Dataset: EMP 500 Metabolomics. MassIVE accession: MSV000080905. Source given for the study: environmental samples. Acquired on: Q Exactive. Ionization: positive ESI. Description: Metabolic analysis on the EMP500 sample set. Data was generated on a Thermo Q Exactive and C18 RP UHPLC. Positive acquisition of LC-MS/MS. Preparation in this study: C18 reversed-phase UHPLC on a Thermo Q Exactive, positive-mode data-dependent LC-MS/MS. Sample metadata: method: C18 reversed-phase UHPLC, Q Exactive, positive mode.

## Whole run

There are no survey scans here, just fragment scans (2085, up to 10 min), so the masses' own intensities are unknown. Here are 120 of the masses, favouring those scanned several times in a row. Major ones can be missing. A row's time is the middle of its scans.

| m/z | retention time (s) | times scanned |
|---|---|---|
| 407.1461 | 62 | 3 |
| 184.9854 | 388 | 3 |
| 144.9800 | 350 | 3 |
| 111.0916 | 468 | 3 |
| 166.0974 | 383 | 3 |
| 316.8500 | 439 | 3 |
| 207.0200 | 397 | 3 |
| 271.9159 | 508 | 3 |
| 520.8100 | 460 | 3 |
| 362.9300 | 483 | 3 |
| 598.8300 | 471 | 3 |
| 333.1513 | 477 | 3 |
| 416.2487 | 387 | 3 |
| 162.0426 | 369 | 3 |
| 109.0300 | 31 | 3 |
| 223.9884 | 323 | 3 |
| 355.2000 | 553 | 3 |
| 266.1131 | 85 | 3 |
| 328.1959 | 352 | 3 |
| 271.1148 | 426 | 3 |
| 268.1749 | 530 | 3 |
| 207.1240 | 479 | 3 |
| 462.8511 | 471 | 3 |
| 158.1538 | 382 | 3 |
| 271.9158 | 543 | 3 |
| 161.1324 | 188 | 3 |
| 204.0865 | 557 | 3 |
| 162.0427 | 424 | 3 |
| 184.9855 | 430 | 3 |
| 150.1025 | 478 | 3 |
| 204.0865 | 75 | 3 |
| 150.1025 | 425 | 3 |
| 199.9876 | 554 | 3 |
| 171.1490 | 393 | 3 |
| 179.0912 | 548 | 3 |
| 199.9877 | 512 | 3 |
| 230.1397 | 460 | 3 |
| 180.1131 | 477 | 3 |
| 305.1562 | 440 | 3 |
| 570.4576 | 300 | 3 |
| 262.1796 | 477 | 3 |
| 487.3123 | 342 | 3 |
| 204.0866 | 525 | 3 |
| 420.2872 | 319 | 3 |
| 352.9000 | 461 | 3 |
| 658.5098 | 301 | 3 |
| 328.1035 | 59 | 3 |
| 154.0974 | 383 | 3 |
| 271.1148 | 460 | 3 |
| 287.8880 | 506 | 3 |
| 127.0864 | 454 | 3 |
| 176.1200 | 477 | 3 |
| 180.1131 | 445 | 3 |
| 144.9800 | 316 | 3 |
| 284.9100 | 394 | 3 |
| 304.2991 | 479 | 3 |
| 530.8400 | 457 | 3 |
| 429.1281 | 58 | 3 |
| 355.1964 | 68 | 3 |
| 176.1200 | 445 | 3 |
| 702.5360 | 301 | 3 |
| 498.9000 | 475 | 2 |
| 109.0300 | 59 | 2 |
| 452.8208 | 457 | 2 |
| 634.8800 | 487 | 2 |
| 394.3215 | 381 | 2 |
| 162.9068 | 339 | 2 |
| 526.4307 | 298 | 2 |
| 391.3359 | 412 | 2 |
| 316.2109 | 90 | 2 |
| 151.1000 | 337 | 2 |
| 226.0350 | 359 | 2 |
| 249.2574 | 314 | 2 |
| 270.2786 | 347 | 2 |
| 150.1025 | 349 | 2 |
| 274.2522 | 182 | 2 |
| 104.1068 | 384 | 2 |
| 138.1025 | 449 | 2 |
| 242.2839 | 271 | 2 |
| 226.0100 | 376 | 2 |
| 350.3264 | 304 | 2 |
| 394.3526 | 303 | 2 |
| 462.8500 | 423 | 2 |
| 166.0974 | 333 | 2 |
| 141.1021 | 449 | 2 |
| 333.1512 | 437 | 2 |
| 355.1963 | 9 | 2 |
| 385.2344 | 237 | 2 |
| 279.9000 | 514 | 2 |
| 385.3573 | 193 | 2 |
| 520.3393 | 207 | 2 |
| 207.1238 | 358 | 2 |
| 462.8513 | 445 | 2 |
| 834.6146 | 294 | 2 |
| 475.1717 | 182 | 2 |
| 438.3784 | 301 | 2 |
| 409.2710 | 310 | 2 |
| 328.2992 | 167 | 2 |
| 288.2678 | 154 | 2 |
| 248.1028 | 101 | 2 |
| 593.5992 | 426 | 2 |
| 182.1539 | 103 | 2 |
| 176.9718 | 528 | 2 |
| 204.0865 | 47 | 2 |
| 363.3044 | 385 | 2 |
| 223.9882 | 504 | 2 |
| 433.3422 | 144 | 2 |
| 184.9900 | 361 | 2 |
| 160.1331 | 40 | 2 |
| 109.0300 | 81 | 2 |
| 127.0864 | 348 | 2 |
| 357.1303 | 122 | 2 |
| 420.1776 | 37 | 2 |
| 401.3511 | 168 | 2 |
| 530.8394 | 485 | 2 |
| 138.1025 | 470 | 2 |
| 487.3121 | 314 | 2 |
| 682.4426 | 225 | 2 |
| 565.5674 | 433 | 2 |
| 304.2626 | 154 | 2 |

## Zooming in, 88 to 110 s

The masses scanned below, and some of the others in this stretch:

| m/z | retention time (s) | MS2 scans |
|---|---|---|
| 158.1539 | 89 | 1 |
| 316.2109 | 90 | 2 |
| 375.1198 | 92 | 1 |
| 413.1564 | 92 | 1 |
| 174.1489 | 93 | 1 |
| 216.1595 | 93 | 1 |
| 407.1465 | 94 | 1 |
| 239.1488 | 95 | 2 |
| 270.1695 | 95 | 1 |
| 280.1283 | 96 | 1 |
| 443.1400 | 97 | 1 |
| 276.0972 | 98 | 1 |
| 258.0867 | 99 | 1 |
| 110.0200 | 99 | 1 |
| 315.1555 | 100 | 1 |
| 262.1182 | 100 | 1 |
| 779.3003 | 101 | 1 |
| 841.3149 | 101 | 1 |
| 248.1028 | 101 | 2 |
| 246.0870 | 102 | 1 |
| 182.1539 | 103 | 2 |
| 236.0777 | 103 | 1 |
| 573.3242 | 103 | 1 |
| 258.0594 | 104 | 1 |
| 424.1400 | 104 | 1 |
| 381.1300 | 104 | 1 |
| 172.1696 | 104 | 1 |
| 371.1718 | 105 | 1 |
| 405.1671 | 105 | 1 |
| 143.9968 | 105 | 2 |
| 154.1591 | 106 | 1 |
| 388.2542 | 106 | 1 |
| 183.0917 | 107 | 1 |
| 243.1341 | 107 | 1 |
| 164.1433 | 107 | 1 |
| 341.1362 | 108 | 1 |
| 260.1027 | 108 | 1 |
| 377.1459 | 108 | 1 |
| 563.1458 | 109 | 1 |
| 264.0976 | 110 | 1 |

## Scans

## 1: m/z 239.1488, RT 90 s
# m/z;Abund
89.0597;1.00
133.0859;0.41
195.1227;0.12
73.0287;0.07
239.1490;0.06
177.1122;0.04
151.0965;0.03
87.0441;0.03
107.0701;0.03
[M+H]+ of C10H22O6, probably pentaethylene glycol, OCCOCCOCCOCCOCCO. Likely class: Organooxygen compounds.
Fragment ions:
239.1490 precursor
195.1227 C8H19O5+ loss of C2H4O
133.0859 C6H13O3+ (*CCOCCOCCO)
89.0597 C4H9O2+ (*CCOCCO)
73.0287 C3H5O2+
Chance of each structure for C10H22O6 [M+H]+:
pentaethylene glycol, OCCOCCOCCOCCOCCO 0.88
none of these 0.12

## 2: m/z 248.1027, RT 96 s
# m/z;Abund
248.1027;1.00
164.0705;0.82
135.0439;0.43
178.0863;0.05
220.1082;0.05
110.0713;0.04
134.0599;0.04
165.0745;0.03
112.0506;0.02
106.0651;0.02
Tentative composition C12H14N3O3+.
Fragment ions:
248.1027 precursor
220.1082 C11H14N3O2+ loss of CO
178.0863 C10H12NO2+ loss of C2H2N2O
164.0705 C9H10NO2+ loss of C3H4N2O
135.0439 C8H7O2+ loss of C4H7N3O
134.0599 C8H8NO+ loss of C4H6N2O2
110.0713 C5H8N3+ loss of C7H6O3

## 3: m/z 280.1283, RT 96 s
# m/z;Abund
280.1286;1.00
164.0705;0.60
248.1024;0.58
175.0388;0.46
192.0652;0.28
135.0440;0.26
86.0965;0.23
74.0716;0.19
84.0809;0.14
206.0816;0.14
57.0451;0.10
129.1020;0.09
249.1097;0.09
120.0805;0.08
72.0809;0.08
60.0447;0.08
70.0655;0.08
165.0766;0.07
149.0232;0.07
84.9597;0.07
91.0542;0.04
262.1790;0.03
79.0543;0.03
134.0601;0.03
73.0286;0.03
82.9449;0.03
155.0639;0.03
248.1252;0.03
C13H18N3O4+; most likely C13H17N3O4 as [M+H]+. No structure assigned.
Fragment ions:
280.1286 precursor
249.1097 C12H15N3O3+•
248.1024 C12H14N3O3+ loss of CH4O
206.0816 C11H12NO3+ loss of C2H6N2O
192.0652 C10H10NO3+ loss of C3H8N2O
175.0388 C10H7O3+ loss of C3H11N3O
164.0705 C9H10NO2+ loss of C4H8N2O2
149.0232 C8H5O3+ loss of C5H13N3O
135.0440 C8H7O2+ loss of C5H11N3O2
134.0601 C8H8NO+ loss of C5H10N2O3
129.1020 C6H13N2O+ loss of C7H5NO3
120.0805 C8H10N+ loss of C5H8N2O4
91.0542 C7H7+ loss of C6H11N3O4
86.0965 C5H12N+ loss of C8H6N2O4
84.0809 C5H10N+ loss of C8H8N2O4
79.0543 C6H7+
73.0286 C3H5O2+
72.0809 C4H10N+
70.0655 C4H8N+
60.0447 C2H6NO+
57.0451 C2H5N2+

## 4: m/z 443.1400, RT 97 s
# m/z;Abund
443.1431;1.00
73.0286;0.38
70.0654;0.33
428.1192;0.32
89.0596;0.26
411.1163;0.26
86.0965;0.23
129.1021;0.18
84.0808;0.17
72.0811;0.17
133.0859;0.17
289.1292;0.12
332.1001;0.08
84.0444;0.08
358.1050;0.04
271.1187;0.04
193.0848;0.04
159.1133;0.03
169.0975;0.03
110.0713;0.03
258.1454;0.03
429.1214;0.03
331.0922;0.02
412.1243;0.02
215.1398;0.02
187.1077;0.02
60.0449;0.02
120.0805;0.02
Ranked ion formulas (unconfirmed): C17H23N4O10+ 0.50. Top candidate: [M+H]+ of C17H22N4O10. Assuming C17H23N4O10+: peaks explained: 411.1163 C16H19N4O9+, 331.0922 C16H15N2O6+, 258.1454 C11H20N3O4+, 215.1398 C10H19N2O3+, 187.1077 C8H15N2O3+, 169.0975 C8H13N2O2+, 159.1133 C7H15N2O2+, 133.0859 C6H13O3+, 129.1021 C6H13N2O+, 120.0805 C8H10N+, 110.0713 C5H8N3+, 89.0596 C4H9O2+, 86.0965 C5H12N+, 84.0808 C5H10N+, 84.0444 C4H6NO+, 73.0286 C3H5O2+, 72.0811 C4H10N+, 70.0654 C4H8N+, 60.0449 C2H6NO+.

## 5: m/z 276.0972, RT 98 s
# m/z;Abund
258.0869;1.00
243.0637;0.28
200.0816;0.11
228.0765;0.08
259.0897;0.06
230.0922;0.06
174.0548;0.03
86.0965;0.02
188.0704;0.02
C13H14N3O4+; most likely C13H13N3O4 as [M+H]+. No structure assigned.
Fragment ions:
258.0869 C13H12N3O3+ loss of H2O
243.0637 C12H9N3O3+•
230.0922 C12H12N3O2+ loss of CH2O2
228.0765 C12H10N3O2+ loss of CH4O2
200.0816 C11H10N3O+ loss of C2H4O3

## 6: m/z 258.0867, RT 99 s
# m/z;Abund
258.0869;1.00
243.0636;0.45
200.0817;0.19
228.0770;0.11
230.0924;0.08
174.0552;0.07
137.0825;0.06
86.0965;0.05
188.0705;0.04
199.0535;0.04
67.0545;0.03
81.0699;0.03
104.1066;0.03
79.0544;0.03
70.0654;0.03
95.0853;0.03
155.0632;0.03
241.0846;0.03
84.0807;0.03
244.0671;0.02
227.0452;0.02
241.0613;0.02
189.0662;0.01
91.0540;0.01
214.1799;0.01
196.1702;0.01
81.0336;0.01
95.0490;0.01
Appears at about the same time as scan 5, and the two masses fit one molecule, C13H13N3O4, as [M+H]+ there and [M+H-H2O]+ here. The ion is then C13H12N3O3+.
Fragment ions:
258.0869 precursor
243.0636 C12H9N3O3+•
230.0924 C12H12N3O2+ loss of CO
228.0770 C12H10N3O2+ loss of CH2O
200.0817 C11H10N3O+ loss of C2H2O2
188.0705 C11H10NO2+ loss of C2H2N2O
174.0552 C10H8NO2+ loss of C3H4N2O
79.0544 C6H7+ loss of C7H5N3O3
67.0545 C5H7+ loss of C8H5N3O3

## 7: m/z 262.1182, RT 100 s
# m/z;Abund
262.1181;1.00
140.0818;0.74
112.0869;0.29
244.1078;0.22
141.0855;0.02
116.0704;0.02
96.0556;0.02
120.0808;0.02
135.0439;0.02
The ion is C13H16N3O3+.
Fragment ions:
262.1181 precursor
244.1078 C13H14N3O2+ loss of H2O
140.0818 C6H10N3O+ loss of C7H6O2
112.0869 C5H10N3+ loss of C8H6O3

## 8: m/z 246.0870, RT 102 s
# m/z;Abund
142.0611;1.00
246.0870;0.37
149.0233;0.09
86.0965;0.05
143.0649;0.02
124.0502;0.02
Tentative composition C12H12N3O3+. Another ion of the same compound would help confirm this.
Fragment ions:
246.0870 precursor
149.0233 C8H5O3+ loss of C4H7N3
142.0611 C5H8N3O2+ loss of C7H4O

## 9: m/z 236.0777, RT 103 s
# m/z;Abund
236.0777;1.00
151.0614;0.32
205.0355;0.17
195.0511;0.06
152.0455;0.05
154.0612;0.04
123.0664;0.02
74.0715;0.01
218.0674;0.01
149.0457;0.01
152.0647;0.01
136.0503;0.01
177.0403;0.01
C9H10N5O3+; most likely C9H9N5O3 as [M+H]+. No structure assigned.
Fragment ions:
236.0777 precursor
205.0355 C8H5N4O3+ loss of CH5N
195.0511 C7H7N4O3+ loss of C2H3N
154.0612 C6H8N3O2+ loss of C3H2N2O
152.0455 C6H6N3O2+ loss of C3H4N2O
151.0614 C6H7N4O+ loss of C3H3NO2
123.0664 C5H7N4+ loss of C4H3NO3

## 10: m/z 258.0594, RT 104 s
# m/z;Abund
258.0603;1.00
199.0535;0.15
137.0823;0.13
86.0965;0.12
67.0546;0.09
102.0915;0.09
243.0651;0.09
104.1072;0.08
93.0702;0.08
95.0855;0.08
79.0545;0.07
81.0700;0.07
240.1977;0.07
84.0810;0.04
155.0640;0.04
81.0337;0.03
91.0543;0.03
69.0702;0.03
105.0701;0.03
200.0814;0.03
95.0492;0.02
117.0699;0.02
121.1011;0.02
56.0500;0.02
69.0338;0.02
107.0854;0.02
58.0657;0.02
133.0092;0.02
Elutes with scan 9, and together they fit one molecule, C9H9N5O3, as [M+H]+ there and [M+Na]+ here. Without that clue: Small ions: 117.0699 C9H9+, 105.0701 C8H9+, 102.0915 C5H12NO+, 95.0492 C6H7O+, 93.0702 C7H9+, 91.0543 C7H7+, 84.0810 C5H10N+, 81.0337 C5H5O+, 79.0545 C6H7+, 69.0702 C5H9+, 69.0338 C4H5O+, 67.0546 C5H7+, 58.0657 C3H8N+, 56.0500 C3H6N+.

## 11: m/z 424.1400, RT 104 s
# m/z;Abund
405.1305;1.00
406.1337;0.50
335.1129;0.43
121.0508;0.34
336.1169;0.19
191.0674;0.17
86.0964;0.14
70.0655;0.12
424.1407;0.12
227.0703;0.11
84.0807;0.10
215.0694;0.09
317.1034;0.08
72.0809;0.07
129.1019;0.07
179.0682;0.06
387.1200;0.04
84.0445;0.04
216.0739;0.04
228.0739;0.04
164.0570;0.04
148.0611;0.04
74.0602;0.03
Small ions: 121.0508 C5H5N4+, 86.0964 C5H12N+, 84.0807 C5H10N+, 72.0809 C4H10N+, 70.0655 C4H8N+.

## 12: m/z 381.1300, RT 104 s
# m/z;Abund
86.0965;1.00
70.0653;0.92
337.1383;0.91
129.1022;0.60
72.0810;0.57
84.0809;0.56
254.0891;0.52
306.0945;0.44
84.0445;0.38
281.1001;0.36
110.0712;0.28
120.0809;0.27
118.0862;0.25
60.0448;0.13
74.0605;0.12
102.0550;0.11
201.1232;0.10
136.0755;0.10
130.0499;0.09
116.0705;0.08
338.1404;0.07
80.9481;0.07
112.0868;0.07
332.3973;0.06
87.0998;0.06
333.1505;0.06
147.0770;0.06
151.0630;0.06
Small ions: 130.0499 C5H8NO3+, 129.1022 C6H13N2O+, 120.0809 C8H10N+, 118.0862 C5H12NO2+, 116.0705 C5H10NO2+, 112.0868 C5H10N3+, 110.0712 C5H8N3+, 102.0550 C4H8NO2+, 86.0965 C5H12N+, 84.0809 C5H10N+, 84.0445 C4H6NO+, 74.0605 C3H8NO+, 72.0810 C4H10N+, 70.0653 C4H8N+, 60.0448 C2H6NO+.

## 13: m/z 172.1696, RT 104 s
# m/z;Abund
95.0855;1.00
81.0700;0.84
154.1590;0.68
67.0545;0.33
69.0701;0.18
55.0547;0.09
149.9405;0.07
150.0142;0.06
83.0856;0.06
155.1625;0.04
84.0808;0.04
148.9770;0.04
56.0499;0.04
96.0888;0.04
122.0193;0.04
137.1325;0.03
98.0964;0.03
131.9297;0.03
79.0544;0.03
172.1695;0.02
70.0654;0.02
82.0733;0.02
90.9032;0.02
C10H22NO+; most likely C10H21NO as [M+H]+. No structure assigned.
Fragment ions:
172.1695 precursor
154.1590 C10H20N+ loss of H2O
95.0855 C7H11+
84.0808 C5H10N+ loss of C5H12O
83.0856 C6H11+ loss of C4H11NO
81.0700 C6H9+
69.0701 C5H9+ loss of C5H13NO
67.0545 C5H7+
55.0547 C4H7+ loss of C6H15NO

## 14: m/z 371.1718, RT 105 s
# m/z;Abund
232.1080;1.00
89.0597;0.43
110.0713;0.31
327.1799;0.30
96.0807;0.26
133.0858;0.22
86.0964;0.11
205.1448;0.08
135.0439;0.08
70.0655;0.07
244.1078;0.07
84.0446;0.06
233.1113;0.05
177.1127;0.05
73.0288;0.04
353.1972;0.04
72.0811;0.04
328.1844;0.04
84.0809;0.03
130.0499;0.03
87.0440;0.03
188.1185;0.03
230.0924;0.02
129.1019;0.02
Small ions: 133.0858 C6H13O3+, 110.0713 C5H8N3+, 96.0807 C6H10N+, 89.0597 C4H9O2+, 86.0964 C5H12N+, 84.0446 C4H6NO+, 70.0655 C4H8N+.

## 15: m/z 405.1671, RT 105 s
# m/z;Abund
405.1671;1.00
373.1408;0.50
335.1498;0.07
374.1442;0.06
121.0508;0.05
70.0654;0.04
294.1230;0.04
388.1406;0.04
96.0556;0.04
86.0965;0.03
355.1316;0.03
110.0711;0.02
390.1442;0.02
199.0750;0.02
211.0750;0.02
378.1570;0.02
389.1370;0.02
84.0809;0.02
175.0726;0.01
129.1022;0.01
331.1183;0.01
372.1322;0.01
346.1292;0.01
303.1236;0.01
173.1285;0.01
C21H21N6O3+; most likely C21H20N6O3 as [M+H]+. No structure assigned.
Fragment ions:
405.1671 precursor
388.1406 C21H18N5O3+ loss of NH3
373.1408 C20H17N6O2+ loss of CH4O
355.1316 C20H15N6O+
335.1498 C19H19N4O2+ loss of C2H2N2O
294.1230 C17H16N3O2+ loss of C4H5N3O
121.0508 C5H5N4+
110.0711 C5H8N3+
96.0556 C4H6N3+
86.0965 C5H12N+
70.0654 C4H8N+

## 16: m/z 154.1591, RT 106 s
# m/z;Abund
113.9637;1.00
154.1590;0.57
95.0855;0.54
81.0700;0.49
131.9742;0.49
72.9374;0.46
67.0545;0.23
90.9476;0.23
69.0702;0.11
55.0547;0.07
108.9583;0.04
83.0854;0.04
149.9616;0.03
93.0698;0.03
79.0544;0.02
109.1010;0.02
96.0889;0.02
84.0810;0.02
Elutes with scan 13, and the two masses fit one molecule, C10H21NO, as [M+H]+ there and [M+H-H2O]+ here. The ion is then C10H20N+.

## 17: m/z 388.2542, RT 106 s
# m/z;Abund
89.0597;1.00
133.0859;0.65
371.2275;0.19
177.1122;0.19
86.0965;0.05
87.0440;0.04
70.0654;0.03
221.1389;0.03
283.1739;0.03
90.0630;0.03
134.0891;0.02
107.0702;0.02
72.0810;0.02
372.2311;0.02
[M+NH4]+ of C16H34O9, probably Octaethylene glycol, OCCOCCOCCOCCOCCOCCOCCOCCO.
Fragment ions:
371.2275 C16H35O9+ loss of NH3
177.1122 C8H17O4+ (*CCOCCOCCOCCO)
133.0859 C6H13O3+ (*CCOCCOCCO)
89.0597 C4H9O2+ (*CCOCCO)
Chance of each structure for C16H34O9 [M+NH4]+:
Octaethylene glycol, OCCOCCOCCOCCOCCOCCOCCOCCO 0.90
none of these 0.10

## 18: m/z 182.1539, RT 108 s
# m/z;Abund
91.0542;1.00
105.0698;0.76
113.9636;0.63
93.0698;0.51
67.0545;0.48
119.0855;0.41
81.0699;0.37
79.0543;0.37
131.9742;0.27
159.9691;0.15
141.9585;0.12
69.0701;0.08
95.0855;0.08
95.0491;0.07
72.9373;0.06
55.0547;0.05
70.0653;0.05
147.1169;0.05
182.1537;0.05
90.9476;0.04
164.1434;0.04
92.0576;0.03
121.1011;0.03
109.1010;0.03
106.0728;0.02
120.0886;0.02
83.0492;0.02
The ion is C11H20NO+.
Fragment ions:
182.1537 precursor
147.1169 C11H15+ loss of H2O + NH3
119.0855 C9H11+
105.0698 C8H9+
95.0855 C7H11+ loss of C4H9NO
95.0491 C6H7O+ loss of C5H13N
93.0698 C7H9+ loss of C4H11NO
91.0542 C7H7+
81.0699 C6H9+ loss of C5H11NO
79.0543 C6H7+ loss of C5H13NO
70.0653 C4H8N+ loss of C7H12O
69.0701 C5H9+ loss of C6H11NO
67.0545 C5H7+ loss of C6H13NO
55.0547 C4H7+ loss of C7H13NO

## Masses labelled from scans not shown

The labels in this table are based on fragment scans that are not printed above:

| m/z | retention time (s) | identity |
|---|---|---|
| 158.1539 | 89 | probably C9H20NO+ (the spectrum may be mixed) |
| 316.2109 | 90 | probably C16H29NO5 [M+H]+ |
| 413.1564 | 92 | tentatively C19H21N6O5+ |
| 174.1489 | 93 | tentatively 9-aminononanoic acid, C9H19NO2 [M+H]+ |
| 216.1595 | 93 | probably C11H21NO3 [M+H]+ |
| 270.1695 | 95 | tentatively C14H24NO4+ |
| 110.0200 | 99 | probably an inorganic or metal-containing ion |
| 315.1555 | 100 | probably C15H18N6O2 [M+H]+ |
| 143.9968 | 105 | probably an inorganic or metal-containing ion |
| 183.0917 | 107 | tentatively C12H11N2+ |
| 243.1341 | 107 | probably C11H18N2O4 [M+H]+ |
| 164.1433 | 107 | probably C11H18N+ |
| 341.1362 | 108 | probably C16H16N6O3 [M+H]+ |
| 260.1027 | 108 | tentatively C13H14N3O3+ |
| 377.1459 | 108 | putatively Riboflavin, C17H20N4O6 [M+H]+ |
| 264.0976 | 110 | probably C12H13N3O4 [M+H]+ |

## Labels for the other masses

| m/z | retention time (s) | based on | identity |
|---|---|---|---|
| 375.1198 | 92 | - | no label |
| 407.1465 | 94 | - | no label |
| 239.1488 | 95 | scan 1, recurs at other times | likely pentaethylene glycol, C10H22O6 [M+H]+, usually a lab contaminant (perhaps background, or a peak's tail) |
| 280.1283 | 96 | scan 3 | probably C13H17N3O4 [M+H]+ |
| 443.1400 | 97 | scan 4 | no label |
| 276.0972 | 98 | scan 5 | probably C13H13N3O4 [M+H]+ |
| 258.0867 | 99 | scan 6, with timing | probably [M+H-H2O]+ of the molecule that gives 276.0972 (C13H13N3O4) |
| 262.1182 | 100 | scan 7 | C13H16N3O3+ |
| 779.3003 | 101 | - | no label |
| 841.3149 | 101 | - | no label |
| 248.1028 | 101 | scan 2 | tentatively C12H14N3O3+ |
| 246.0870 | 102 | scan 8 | tentatively C12H12N3O3+ |
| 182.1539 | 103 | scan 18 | C11H20NO+ |
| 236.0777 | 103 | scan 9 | probably C9H9N5O3 [M+H]+ |
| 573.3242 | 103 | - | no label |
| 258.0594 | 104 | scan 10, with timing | probably [M+Na]+ of the molecule that gives 236.0777 (C9H9N5O3) |
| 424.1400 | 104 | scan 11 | no label |
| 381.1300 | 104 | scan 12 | no label |
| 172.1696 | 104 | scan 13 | probably C10H21NO [M+H]+ |
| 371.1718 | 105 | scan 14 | no label |
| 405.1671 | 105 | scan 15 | probably C21H20N6O3 [M+H]+ |
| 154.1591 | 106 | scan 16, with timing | probably [M+H-H2O]+ of the molecule that gives 172.1696 (C10H21NO) |
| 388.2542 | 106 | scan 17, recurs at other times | likely Octaethylene glycol, C16H34O9 [M+NH4]+, usually a lab contaminant (perhaps background, or a peak's tail) |
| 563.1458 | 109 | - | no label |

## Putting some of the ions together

- At 98 s, 2 masses probably come from one molecule, C13H13N3O4: 276.0972 [M+H]+ and 258.0867 [M+H-H2O]+.
- At 103 s, 2 masses probably come from one molecule, C9H9N5O3: 236.0777 [M+H]+ and 258.0594 [M+Na]+.
- At 104 s, 2 masses probably come from one molecule, C10H21NO: 172.1696 [M+H]+ and 154.1591 [M+H-H2O]+.